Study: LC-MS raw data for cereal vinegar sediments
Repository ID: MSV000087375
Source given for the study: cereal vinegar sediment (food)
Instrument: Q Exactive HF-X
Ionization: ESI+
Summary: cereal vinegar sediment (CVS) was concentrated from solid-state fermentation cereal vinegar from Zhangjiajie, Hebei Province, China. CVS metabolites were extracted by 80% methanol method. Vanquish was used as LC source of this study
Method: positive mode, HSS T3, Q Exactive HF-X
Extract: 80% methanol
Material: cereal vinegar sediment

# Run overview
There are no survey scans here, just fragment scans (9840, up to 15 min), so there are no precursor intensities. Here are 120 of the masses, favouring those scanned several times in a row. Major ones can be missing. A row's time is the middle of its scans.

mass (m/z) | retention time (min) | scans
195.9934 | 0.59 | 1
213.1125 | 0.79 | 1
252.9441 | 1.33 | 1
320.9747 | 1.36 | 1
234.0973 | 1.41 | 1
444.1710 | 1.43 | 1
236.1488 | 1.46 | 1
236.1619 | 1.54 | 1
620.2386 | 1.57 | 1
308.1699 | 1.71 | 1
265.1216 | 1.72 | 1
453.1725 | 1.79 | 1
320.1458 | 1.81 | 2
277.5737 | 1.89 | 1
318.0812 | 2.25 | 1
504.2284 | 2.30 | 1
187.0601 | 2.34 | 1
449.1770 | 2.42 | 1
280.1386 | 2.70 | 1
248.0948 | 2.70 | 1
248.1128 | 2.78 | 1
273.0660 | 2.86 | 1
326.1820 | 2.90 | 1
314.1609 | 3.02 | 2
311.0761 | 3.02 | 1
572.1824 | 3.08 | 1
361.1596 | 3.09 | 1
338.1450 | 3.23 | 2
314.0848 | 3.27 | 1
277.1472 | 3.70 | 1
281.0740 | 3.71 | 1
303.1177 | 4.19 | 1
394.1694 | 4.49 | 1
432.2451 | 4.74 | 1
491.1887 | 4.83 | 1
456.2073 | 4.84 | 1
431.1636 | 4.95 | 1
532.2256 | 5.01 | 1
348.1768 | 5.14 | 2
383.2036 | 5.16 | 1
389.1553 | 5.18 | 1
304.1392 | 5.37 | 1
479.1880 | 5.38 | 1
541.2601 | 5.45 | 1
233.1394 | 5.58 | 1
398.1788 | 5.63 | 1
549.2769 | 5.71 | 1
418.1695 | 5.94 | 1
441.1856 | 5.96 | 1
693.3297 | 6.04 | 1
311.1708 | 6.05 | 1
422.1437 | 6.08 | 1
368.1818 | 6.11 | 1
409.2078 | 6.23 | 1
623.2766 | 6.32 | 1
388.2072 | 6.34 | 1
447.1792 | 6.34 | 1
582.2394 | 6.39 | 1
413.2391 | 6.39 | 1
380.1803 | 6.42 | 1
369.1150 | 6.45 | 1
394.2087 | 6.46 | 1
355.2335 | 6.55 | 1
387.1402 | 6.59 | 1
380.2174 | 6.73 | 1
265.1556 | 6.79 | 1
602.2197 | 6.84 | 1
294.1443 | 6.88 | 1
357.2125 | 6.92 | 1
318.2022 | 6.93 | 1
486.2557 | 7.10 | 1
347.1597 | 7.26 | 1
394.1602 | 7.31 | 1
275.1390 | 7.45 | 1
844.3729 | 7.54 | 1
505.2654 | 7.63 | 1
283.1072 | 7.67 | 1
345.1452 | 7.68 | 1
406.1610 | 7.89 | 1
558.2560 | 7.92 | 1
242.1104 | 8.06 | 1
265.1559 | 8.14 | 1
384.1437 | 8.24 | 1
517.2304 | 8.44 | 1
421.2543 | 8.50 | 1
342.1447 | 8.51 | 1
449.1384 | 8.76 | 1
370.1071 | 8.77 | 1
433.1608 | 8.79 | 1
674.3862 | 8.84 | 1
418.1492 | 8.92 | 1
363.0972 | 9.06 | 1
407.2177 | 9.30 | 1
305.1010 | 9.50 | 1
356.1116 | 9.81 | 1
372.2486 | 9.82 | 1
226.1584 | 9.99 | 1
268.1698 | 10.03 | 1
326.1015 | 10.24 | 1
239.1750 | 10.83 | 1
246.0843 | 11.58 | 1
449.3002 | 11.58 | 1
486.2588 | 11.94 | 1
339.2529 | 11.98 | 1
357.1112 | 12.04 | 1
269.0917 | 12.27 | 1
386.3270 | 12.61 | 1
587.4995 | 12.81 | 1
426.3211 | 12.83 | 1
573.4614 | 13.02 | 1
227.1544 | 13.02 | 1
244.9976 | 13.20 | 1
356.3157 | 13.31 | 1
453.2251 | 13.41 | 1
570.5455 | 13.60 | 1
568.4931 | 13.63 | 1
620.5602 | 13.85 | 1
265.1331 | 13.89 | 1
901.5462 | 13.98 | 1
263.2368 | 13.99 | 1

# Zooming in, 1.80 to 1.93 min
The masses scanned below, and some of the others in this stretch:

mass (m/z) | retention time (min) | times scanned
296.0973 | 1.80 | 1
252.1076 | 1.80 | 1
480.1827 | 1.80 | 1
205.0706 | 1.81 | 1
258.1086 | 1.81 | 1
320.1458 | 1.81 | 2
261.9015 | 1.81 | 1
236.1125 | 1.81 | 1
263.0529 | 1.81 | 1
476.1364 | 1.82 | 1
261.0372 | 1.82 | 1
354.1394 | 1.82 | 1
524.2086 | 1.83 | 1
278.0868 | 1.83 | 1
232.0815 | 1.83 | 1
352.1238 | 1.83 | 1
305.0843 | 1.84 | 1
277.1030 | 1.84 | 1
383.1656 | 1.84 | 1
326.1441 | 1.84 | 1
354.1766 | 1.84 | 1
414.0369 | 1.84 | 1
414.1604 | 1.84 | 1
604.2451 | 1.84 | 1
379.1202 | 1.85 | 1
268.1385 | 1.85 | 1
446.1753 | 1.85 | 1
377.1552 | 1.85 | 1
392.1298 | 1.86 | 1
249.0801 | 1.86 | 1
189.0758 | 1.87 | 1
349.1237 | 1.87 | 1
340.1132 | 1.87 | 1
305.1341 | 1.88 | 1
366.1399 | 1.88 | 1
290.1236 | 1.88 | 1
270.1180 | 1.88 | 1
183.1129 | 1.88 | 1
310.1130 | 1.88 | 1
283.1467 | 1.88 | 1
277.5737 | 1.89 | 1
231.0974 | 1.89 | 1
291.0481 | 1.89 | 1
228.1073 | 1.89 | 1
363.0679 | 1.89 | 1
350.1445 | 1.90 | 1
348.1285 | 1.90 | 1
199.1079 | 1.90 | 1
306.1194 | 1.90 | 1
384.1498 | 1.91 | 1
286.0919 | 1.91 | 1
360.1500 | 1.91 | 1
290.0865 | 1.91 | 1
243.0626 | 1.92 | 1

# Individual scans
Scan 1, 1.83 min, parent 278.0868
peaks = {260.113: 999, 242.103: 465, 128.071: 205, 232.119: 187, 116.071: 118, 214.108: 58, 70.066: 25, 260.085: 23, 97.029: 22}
Tentative composition C10H16NO8+. Much of the strong signal is not assigned to this ion.

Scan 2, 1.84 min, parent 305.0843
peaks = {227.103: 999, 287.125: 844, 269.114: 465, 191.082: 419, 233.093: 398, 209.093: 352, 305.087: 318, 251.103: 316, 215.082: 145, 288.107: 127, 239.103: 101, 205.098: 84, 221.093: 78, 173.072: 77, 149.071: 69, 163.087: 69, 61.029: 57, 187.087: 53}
Reads as calcium adduct ion (CaC10H21N2O4S+). (p = 0.60)

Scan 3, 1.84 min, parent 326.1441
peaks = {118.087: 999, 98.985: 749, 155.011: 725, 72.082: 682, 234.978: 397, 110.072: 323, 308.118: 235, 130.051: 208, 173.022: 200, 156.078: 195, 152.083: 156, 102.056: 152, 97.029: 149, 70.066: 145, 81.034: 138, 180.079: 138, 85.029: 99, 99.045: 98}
Tentative composition C12H24NO9+. This ion alone may not settle the call.

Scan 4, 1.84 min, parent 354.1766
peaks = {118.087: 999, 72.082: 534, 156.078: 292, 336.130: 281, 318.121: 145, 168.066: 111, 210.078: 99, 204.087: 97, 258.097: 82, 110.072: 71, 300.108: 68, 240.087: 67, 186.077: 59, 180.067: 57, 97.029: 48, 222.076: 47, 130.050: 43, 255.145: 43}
Tentative composition C14H28NO9+. (p = 0.53).
Peaks:
  m/z 255.145 C10H23O7+ loss of C4H5NO2
  m/z 240.087 C11H14NO5+
  m/z 222.076 C11H12NO4+
  m/z 204.087 C8H14NO5+ loss of C6H14O4
  m/z 186.077 C8H12NO4+
  m/z 180.067 C9H10NO3+
  m/z 168.066 C8H10NO3+
  m/z 130.050 C5H8NO3+
  m/z 118.087 C5H12NO2+
  m/z 97.029 C5H5O2+
  m/z 72.082 C4H10N+

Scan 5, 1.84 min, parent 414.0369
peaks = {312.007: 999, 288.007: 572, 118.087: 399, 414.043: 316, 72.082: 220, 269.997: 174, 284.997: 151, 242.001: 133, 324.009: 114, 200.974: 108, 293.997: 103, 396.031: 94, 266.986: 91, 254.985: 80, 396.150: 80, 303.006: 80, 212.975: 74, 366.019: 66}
Precursor loses C5H7NO3 to 284.997. Small ions: 118.087 C5H12NO2+, 72.082 C4H10N+. Formula candidates: C20H13ClNO7+ 0.17; C19H13NO8P+ 0.12.

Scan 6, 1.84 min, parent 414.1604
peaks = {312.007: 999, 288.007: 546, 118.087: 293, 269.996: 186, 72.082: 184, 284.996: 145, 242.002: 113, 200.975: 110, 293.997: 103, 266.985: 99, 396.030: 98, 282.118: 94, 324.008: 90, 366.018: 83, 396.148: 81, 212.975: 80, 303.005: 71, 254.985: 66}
Small ions: 118.087 C5H12NO2+, 72.082 C4H10N+.

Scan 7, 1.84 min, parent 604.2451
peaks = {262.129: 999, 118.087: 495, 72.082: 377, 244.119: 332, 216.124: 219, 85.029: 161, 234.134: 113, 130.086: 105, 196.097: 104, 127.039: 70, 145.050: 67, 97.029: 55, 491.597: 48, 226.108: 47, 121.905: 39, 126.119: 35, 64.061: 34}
C23H42NO17+; most likely C23H41NO17 as [M+H]+. No structure assigned. (p = 0.95).
Peaks:
  m/z 262.129 C11H20NO6+
  m/z 244.119 C11H18NO5+
  m/z 234.134 C10H20NO5+
  m/z 226.108 C11H16NO4+
  m/z 216.124 C10H18NO4+
  m/z 196.097 C10H14NO3+
  m/z 145.050 C6H9O4+
  m/z 130.086 C6H12NO2+
  m/z 127.039 C6H7O3+
  m/z 118.087 C5H12NO2+
  m/z 97.029 C5H5O2+
  m/z 85.029 C4H5O2+
  m/z 72.082 C4H10N+

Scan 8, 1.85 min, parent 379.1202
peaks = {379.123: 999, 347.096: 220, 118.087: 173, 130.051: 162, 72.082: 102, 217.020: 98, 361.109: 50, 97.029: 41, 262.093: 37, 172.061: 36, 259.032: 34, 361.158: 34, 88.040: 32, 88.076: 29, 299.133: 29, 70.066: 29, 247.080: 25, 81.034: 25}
Precursor loses CH4O to 347.096, C5H8O4 to 247.080. Small ions: 130.051 C5H8NO3+, 118.087 C5H12NO2+, 97.029 C5H5O2+, 88.076 C4H10NO+, 81.034 C5H5O+.

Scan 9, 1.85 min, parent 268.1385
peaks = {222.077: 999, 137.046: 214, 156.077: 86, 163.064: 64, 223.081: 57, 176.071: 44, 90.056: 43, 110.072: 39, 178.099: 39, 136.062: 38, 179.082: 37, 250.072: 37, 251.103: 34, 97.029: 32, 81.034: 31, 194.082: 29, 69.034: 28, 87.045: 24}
Small ions: 156.077 C6H10N3O2+.

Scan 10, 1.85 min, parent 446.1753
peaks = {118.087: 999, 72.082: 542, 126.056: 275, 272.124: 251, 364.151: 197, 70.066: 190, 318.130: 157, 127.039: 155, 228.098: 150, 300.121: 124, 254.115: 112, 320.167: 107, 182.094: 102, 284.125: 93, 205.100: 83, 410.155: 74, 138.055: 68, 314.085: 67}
Small ions: 127.039 C6H7O3+, 126.056 C6H8NO2+, 118.087 C5H12NO2+, 72.082 C4H10N+, 70.066 C4H8N+. Often a marker: 70.066 (proline immonium); isomers are possible.

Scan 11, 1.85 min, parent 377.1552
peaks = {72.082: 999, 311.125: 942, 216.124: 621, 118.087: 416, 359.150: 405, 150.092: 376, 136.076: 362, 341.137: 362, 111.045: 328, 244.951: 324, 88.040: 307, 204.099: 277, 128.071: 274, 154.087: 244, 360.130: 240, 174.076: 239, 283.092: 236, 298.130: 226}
Precursor loses NH3 to 360.130, 2 H2O to 341.137, C8H13NO5 to 174.076. Formula candidates: C15H25N2O9+ 0.89. The first would be C15H24N2O9 as [M+H]+. Under C15H25N2O9+: fragment formulas: 360.130 C15H22NO9+, 341.137 C15H21N2O7+, 311.125 C14H19N2O6+, 298.130 C14H20NO6+, 216.124 C10H18NO4+, 174.076 C7H12NO4+, 154.087 C8H12NO2+, 150.092 C9H12NO+, 136.076 C8H10NO+, 128.071 C6H10NO2+, 118.087 C5H12NO2+, 111.045 C6H7O2+, 88.040 C3H6NO2+, 72.082 C4H10N+.

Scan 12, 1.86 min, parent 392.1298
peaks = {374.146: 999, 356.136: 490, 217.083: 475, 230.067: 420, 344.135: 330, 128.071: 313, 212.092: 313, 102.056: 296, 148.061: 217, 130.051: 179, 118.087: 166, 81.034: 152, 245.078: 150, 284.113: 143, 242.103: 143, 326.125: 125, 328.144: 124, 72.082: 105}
Composition C14H22N3O10+; not identified further. (p = 0.99).
Peaks:
  m/z 284.113 C13H18NO6+ loss of CH4N2O4
  m/z 245.078 C9H13N2O6+ loss of C5H9NO4
  m/z 242.103 C11H16NO5+ loss of C3H6N2O5
  m/z 230.067 C9H12NO6+ loss of C5H10N2O4
  m/z 217.083 C8H13N2O5+ loss of C6H9NO5
  m/z 212.092 C10H14NO4+ loss of C4H8N2O6
  m/z 148.061 C5H10NO4+
  m/z 130.051 C5H8NO3+
  m/z 128.071 C6H10NO2+
  m/z 118.087 C5H12NO2+
  m/z 102.056 C4H8NO2+
  m/z 81.034 C5H5O+
  m/z 72.082 C4H10N+

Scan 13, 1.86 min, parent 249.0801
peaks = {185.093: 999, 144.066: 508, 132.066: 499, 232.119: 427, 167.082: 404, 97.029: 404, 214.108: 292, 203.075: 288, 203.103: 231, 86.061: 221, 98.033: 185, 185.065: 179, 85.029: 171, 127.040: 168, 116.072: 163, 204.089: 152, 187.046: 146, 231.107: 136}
Precursor loses CH2O2 to 203.075, CH2O2 + H2O to 185.065. Small ions: 127.040 C6H7O3+, 97.029 C5H5O2+, 85.029 C4H5O2+.

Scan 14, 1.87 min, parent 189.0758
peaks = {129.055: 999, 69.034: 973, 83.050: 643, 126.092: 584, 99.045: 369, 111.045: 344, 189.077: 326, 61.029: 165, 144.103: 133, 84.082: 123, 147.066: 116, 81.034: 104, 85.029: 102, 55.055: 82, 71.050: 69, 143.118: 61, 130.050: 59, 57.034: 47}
Precursor loses C2H2O to 147.066, C2H4O2 to 129.055. Small ions: 147.066 C6H11O4+, 130.050 C5H8NO3+, 129.055 C6H9O3+, 126.092 C7H12NO+, 111.045 C6H7O2+, 99.045 C5H7O2+, 85.029 C4H5O2+, 84.082 C5H10N+, 83.050 C5H7O+, 81.034 C5H5O+, 69.034 C4H5O+.

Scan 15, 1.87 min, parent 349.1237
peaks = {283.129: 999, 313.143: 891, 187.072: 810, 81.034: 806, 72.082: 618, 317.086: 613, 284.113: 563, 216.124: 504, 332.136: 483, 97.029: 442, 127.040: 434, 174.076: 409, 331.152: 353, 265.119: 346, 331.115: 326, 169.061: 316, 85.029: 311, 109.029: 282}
Tentative composition C13H21N2O9+. (p = 0.52).
Peaks:
  m/z 331.115 C13H19N2O8+ loss of H2O
  m/z 216.124 C10H18NO4+ loss of C3H3NO5
  m/z 187.072 C7H11N2O4+ loss of C6H10O5
  m/z 174.076 C7H12NO4+ loss of C6H9NO5
  m/z 169.061 C7H9N2O3+ loss of C6H12O6
  m/z 127.040 C6H7O3+
  m/z 109.029 C6H5O2+
  m/z 97.029 C5H5O2+
  m/z 85.029 C4H5O2+
  m/z 81.034 C5H5O+
  m/z 72.082 C4H10N+

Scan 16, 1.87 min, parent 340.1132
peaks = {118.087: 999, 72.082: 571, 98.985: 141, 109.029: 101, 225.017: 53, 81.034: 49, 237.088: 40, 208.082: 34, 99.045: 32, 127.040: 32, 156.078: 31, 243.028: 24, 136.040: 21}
Small ions: 118.087 C5H12NO2+, 109.029 C6H5O2+, 72.082 C4H10N+. Formula candidates: C10H24NNaO8P+ 0.33.

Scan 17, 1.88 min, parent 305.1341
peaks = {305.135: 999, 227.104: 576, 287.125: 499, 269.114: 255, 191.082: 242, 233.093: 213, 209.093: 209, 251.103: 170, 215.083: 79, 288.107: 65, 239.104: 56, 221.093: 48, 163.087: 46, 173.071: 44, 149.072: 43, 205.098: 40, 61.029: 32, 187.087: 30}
Likely Deoxyfructosazine, OCC(O)C(O)Cc1cnc(C(O)C(O)C(O)CO)cn1 or a close isomer (C12H20N2O7, [M+H]+). (p = 0.75). Class: Diazines.
Peaks:
  m/z 305.135 C12H21N2O7+ precursor
  m/z 287.125 C12H19N2O6+ loss of H2O
  m/z 269.114 C12H17N2O5+ loss of 2 H2O
  m/z 251.103 C12H15N2O4+ loss of 3 H2O
  m/z 239.104 C11H15N2O4+
  m/z 233.093 C12H13N2O3+
  m/z 227.104 C10H15N2O4+ loss of C2H6O3
  m/z 221.093 C11H13N2O3+
  m/z 215.083 C12H11N2O2+
  m/z 209.093 C10H13N2O3+
  m/z 205.098 C11H13N2O2+
  m/z 191.082 C10H11N2O2+
  m/z 187.087 C11H11N2O+
  m/z 173.071 C10H9N2O+
  m/z 163.087 C9H11N2O+
  m/z 149.072 C8H9N2O+
  m/z 61.029 C2H5O2+
Chance of each structure for C12H20N2O7 [M+H]+:
  Deoxyfructosazine, OCC(O)C(O)Cc1cnc(C(O)C(O)C(O)CO)cn1 0.11
  OCC(O)C(O)Cc1cncc(C(O)C(O)C(O)CO)n1 0.11
  other 0.78

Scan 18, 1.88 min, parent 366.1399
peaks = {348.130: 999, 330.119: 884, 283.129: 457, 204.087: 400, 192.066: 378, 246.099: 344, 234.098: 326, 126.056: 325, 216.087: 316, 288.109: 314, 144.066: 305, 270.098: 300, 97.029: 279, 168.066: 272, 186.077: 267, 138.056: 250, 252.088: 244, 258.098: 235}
Precursor loses 2 H2O to 330.119, C5H8O4 to 234.098, C6H12O6 to 186.077. Small ions: 168.066 C8H10NO3+, 144.066 C6H10NO3+, 138.056 C7H8NO2+, 126.056 C6H8NO2+, 97.029 C5H5O2+.

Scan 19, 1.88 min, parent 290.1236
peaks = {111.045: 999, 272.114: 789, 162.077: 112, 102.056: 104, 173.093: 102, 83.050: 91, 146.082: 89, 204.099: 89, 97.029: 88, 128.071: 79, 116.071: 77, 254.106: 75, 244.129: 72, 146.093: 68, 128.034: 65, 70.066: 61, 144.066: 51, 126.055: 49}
Composition C12H20NO7+; not identified further. (p = 1.00).
Peaks:
  m/z 272.114 C12H18NO6+ loss of H2O
  m/z 162.077 C6H12NO4+ loss of C6H8O3
  m/z 146.082 C6H12NO3+ loss of C6H8O4
  m/z 144.066 C6H10NO3+ loss of C6H10O4
  m/z 128.071 C6H10NO2+ loss of C6H10O5
  m/z 128.034 C5H6NO3+ loss of C7H14O4
  m/z 126.055 C6H8NO2+ loss of C6H12O5
  m/z 116.071 C5H10NO2+ loss of C7H10O5
  m/z 111.045 C6H7O2+ loss of C6H13NO5
  m/z 102.056 C4H8NO2+ loss of C8H12O5
  m/z 97.029 C5H5O2+ loss of C7H15NO5
  m/z 83.050 C5H7O+
  m/z 70.066 C4H8N+

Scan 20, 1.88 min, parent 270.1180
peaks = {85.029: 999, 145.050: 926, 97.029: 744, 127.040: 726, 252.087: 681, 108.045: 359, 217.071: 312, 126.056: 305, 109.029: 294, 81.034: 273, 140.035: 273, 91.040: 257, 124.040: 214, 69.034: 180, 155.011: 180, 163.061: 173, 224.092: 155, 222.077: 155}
Composition C9H20NO8+; not identified further. (p = 0.99).
Peaks:
  m/z 217.071 C9H13O6+ loss of 2 H2O + NH3
  m/z 163.061 C6H11O5+ loss of C3H9NO3
  m/z 145.050 C6H9O4+
  m/z 127.040 C6H7O3+
  m/z 109.029 C6H5O2+
  m/z 97.029 C5H5O2+
  m/z 91.040 C3H7O3+ loss of C6H13NO5
  m/z 85.029 C4H5O2+
  m/z 81.034 C5H5O+
  m/z 69.034 C4H5O+

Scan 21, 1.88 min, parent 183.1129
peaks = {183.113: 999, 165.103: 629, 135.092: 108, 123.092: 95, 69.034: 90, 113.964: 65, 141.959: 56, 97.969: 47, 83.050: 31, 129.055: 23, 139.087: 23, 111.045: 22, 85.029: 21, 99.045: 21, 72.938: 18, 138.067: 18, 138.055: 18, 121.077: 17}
C9H15N2O2+; most likely C9H14N2O2 as [M+H]+. No structure assigned. (p = 0.74).
Peaks:
  m/z 183.113 C9H15N2O2+ precursor
  m/z 165.103 C9H13N2O+ loss of H2O
  m/z 135.092 C8H11N2+ loss of CH4O2
  m/z 123.092 C7H11N2+ loss of C2H4O2
  m/z 83.050 C5H7O+ loss of C4H8N2O
  m/z 69.034 C4H5O+ loss of C5H10N2O

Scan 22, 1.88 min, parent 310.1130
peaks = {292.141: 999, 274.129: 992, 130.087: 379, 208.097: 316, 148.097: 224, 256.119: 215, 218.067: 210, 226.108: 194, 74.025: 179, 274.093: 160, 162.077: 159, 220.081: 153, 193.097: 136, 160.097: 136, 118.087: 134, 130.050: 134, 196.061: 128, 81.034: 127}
C11H20NO9+; most likely C11H19NO9 as [M+H]+. No structure assigned.

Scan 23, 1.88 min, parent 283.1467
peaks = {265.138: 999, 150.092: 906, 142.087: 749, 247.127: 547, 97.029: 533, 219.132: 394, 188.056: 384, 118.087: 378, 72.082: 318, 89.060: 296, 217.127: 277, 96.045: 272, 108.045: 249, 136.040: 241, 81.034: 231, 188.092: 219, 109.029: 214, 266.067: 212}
Precursor loses H2O to 265.138, 2 H2O to 247.127. Formula candidates: C14H23N2O2S+ 0.65. The first would be C14H22N2O2S as [M+H]+. Under C14H23N2O2S+: assigned ions: 265.138 C14H21N2OS+, 247.127 C14H19N2S+, 217.127 C11H21O2S+, 150.092 C9H12NO+, 142.087 C7H12NO2+, 136.040 C7H6NO2+, 118.087 C5H12NO2+, 109.029 C6H5O2+, 108.045 C6H6NO+, 97.029 C5H5O2+, 96.045 C5H6NO+, 81.034 C5H5O+, 72.082 C4H10N+.

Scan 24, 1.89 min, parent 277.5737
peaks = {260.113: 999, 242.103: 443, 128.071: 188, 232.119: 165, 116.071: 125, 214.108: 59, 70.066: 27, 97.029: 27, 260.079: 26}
No annotation.

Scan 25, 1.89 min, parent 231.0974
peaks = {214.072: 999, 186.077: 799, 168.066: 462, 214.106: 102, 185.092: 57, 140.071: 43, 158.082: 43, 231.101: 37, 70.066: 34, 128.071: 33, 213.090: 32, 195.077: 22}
C9H15N2O5+; most likely C9H14N2O5 as [M+H]+. No structure assigned. (p = 0.86).
Peaks:
  m/z 231.101 C9H15N2O5+ precursor
  m/z 214.072 C9H12NO5+ loss of NH3
  m/z 186.077 C8H12NO4+ loss of CH3NO
  m/z 185.092 C8H13N2O3+ loss of CH2O2
  m/z 168.066 C8H10NO3+ loss of CH5NO2
  m/z 158.082 C7H12NO3+ loss of C2H3NO2
  m/z 140.071 C7H10NO2+ loss of C2H5NO3

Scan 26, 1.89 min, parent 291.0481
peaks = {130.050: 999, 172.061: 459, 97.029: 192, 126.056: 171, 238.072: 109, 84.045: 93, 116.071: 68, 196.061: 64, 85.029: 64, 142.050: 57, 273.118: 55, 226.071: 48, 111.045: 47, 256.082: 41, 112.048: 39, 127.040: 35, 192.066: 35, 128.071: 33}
Tentative composition C12H12NaO7+. This ion alone may not settle the call. Much of the strong signal is not assigned to this ion.

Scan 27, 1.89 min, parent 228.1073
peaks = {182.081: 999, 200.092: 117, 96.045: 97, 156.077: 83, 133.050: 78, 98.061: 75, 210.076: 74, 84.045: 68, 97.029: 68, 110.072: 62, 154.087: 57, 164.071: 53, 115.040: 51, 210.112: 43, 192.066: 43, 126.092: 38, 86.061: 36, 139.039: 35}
Small ions: 154.087 C8H12NO2+, 98.061 C5H8NO+, 97.029 C5H5O2+, 96.045 C5H6NO+, 84.045 C4H6NO+.

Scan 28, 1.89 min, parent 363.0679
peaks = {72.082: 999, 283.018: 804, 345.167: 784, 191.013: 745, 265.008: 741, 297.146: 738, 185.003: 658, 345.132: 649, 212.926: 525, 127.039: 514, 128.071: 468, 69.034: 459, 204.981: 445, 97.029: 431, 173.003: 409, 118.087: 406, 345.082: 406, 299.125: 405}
Small ions: 128.071 C6H10NO2+, 127.039 C6H7O3+, 118.087 C5H12NO2+, 97.029 C5H5O2+, 72.082 C4H10N+, 69.034 C4H5O+.

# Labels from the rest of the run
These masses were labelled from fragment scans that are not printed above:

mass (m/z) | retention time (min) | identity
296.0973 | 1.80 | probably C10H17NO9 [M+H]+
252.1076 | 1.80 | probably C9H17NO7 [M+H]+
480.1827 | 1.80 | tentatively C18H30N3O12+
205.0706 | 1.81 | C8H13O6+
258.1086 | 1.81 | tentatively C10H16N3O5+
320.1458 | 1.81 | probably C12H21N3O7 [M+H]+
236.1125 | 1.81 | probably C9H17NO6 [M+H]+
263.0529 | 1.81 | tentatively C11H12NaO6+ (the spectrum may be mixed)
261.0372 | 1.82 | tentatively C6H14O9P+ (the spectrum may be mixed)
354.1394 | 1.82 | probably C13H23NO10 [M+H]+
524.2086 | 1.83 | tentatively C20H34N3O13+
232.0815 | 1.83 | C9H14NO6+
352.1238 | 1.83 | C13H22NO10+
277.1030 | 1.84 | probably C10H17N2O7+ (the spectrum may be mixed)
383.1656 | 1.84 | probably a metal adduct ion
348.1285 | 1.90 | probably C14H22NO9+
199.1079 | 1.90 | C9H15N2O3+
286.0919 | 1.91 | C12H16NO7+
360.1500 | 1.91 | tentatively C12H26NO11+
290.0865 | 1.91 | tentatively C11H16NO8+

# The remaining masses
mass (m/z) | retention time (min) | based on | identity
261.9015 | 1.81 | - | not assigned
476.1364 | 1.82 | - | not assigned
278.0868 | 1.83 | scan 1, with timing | probably [M+H-H2O]+ of the molecule that gives 296.0973 (C10H17NO9)
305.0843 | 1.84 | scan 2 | probably a calcium adduct ion
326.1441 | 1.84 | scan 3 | tentatively C12H24NO9+
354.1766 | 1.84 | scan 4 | tentatively C14H28NO9+
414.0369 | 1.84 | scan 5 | not assigned
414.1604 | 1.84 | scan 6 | not assigned
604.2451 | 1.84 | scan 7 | probably C23H41NO17 [M+H]+
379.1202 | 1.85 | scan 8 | not assigned
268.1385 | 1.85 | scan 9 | not assigned
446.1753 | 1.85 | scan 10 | not assigned
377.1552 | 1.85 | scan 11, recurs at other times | not assigned (perhaps background, or a peak's tail)
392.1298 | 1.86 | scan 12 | C14H22N3O10+
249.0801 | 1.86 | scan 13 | not assigned
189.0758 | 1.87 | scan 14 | not assigned
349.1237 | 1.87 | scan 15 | tentatively C13H21N2O9+
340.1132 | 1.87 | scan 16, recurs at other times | not assigned (perhaps background, or a peak's tail)
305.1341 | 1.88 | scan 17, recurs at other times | likely Deoxyfructosazine or an isomer, C12H20N2O7 [M+H]+ (perhaps background, or a peak's tail)
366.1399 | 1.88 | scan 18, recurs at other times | not assigned (perhaps background, or a peak's tail)
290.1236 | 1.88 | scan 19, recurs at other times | C12H20NO7+ (perhaps background, or a peak's tail)
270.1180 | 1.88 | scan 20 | C9H20NO8+
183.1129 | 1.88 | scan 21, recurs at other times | probably C9H14N2O2 [M+H]+ (perhaps background, or a peak's tail)
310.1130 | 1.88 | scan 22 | probably C11H19NO9 [M+H]+
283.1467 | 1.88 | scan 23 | not assigned
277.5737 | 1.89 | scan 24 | not assigned
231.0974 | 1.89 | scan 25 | probably C9H14N2O5 [M+H]+
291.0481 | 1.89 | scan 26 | tentatively C12H12NaO7+ (the spectrum may be mixed)
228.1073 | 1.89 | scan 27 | not assigned
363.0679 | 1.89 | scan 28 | not assigned
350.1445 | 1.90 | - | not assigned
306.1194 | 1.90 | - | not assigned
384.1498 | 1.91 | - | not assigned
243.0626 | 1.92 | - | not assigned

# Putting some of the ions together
- At 1.80 min, 2 masses probably come from one molecule, C10H17NO9: 296.0973 [M+H]+ and 278.0868 [M+H-H2O]+.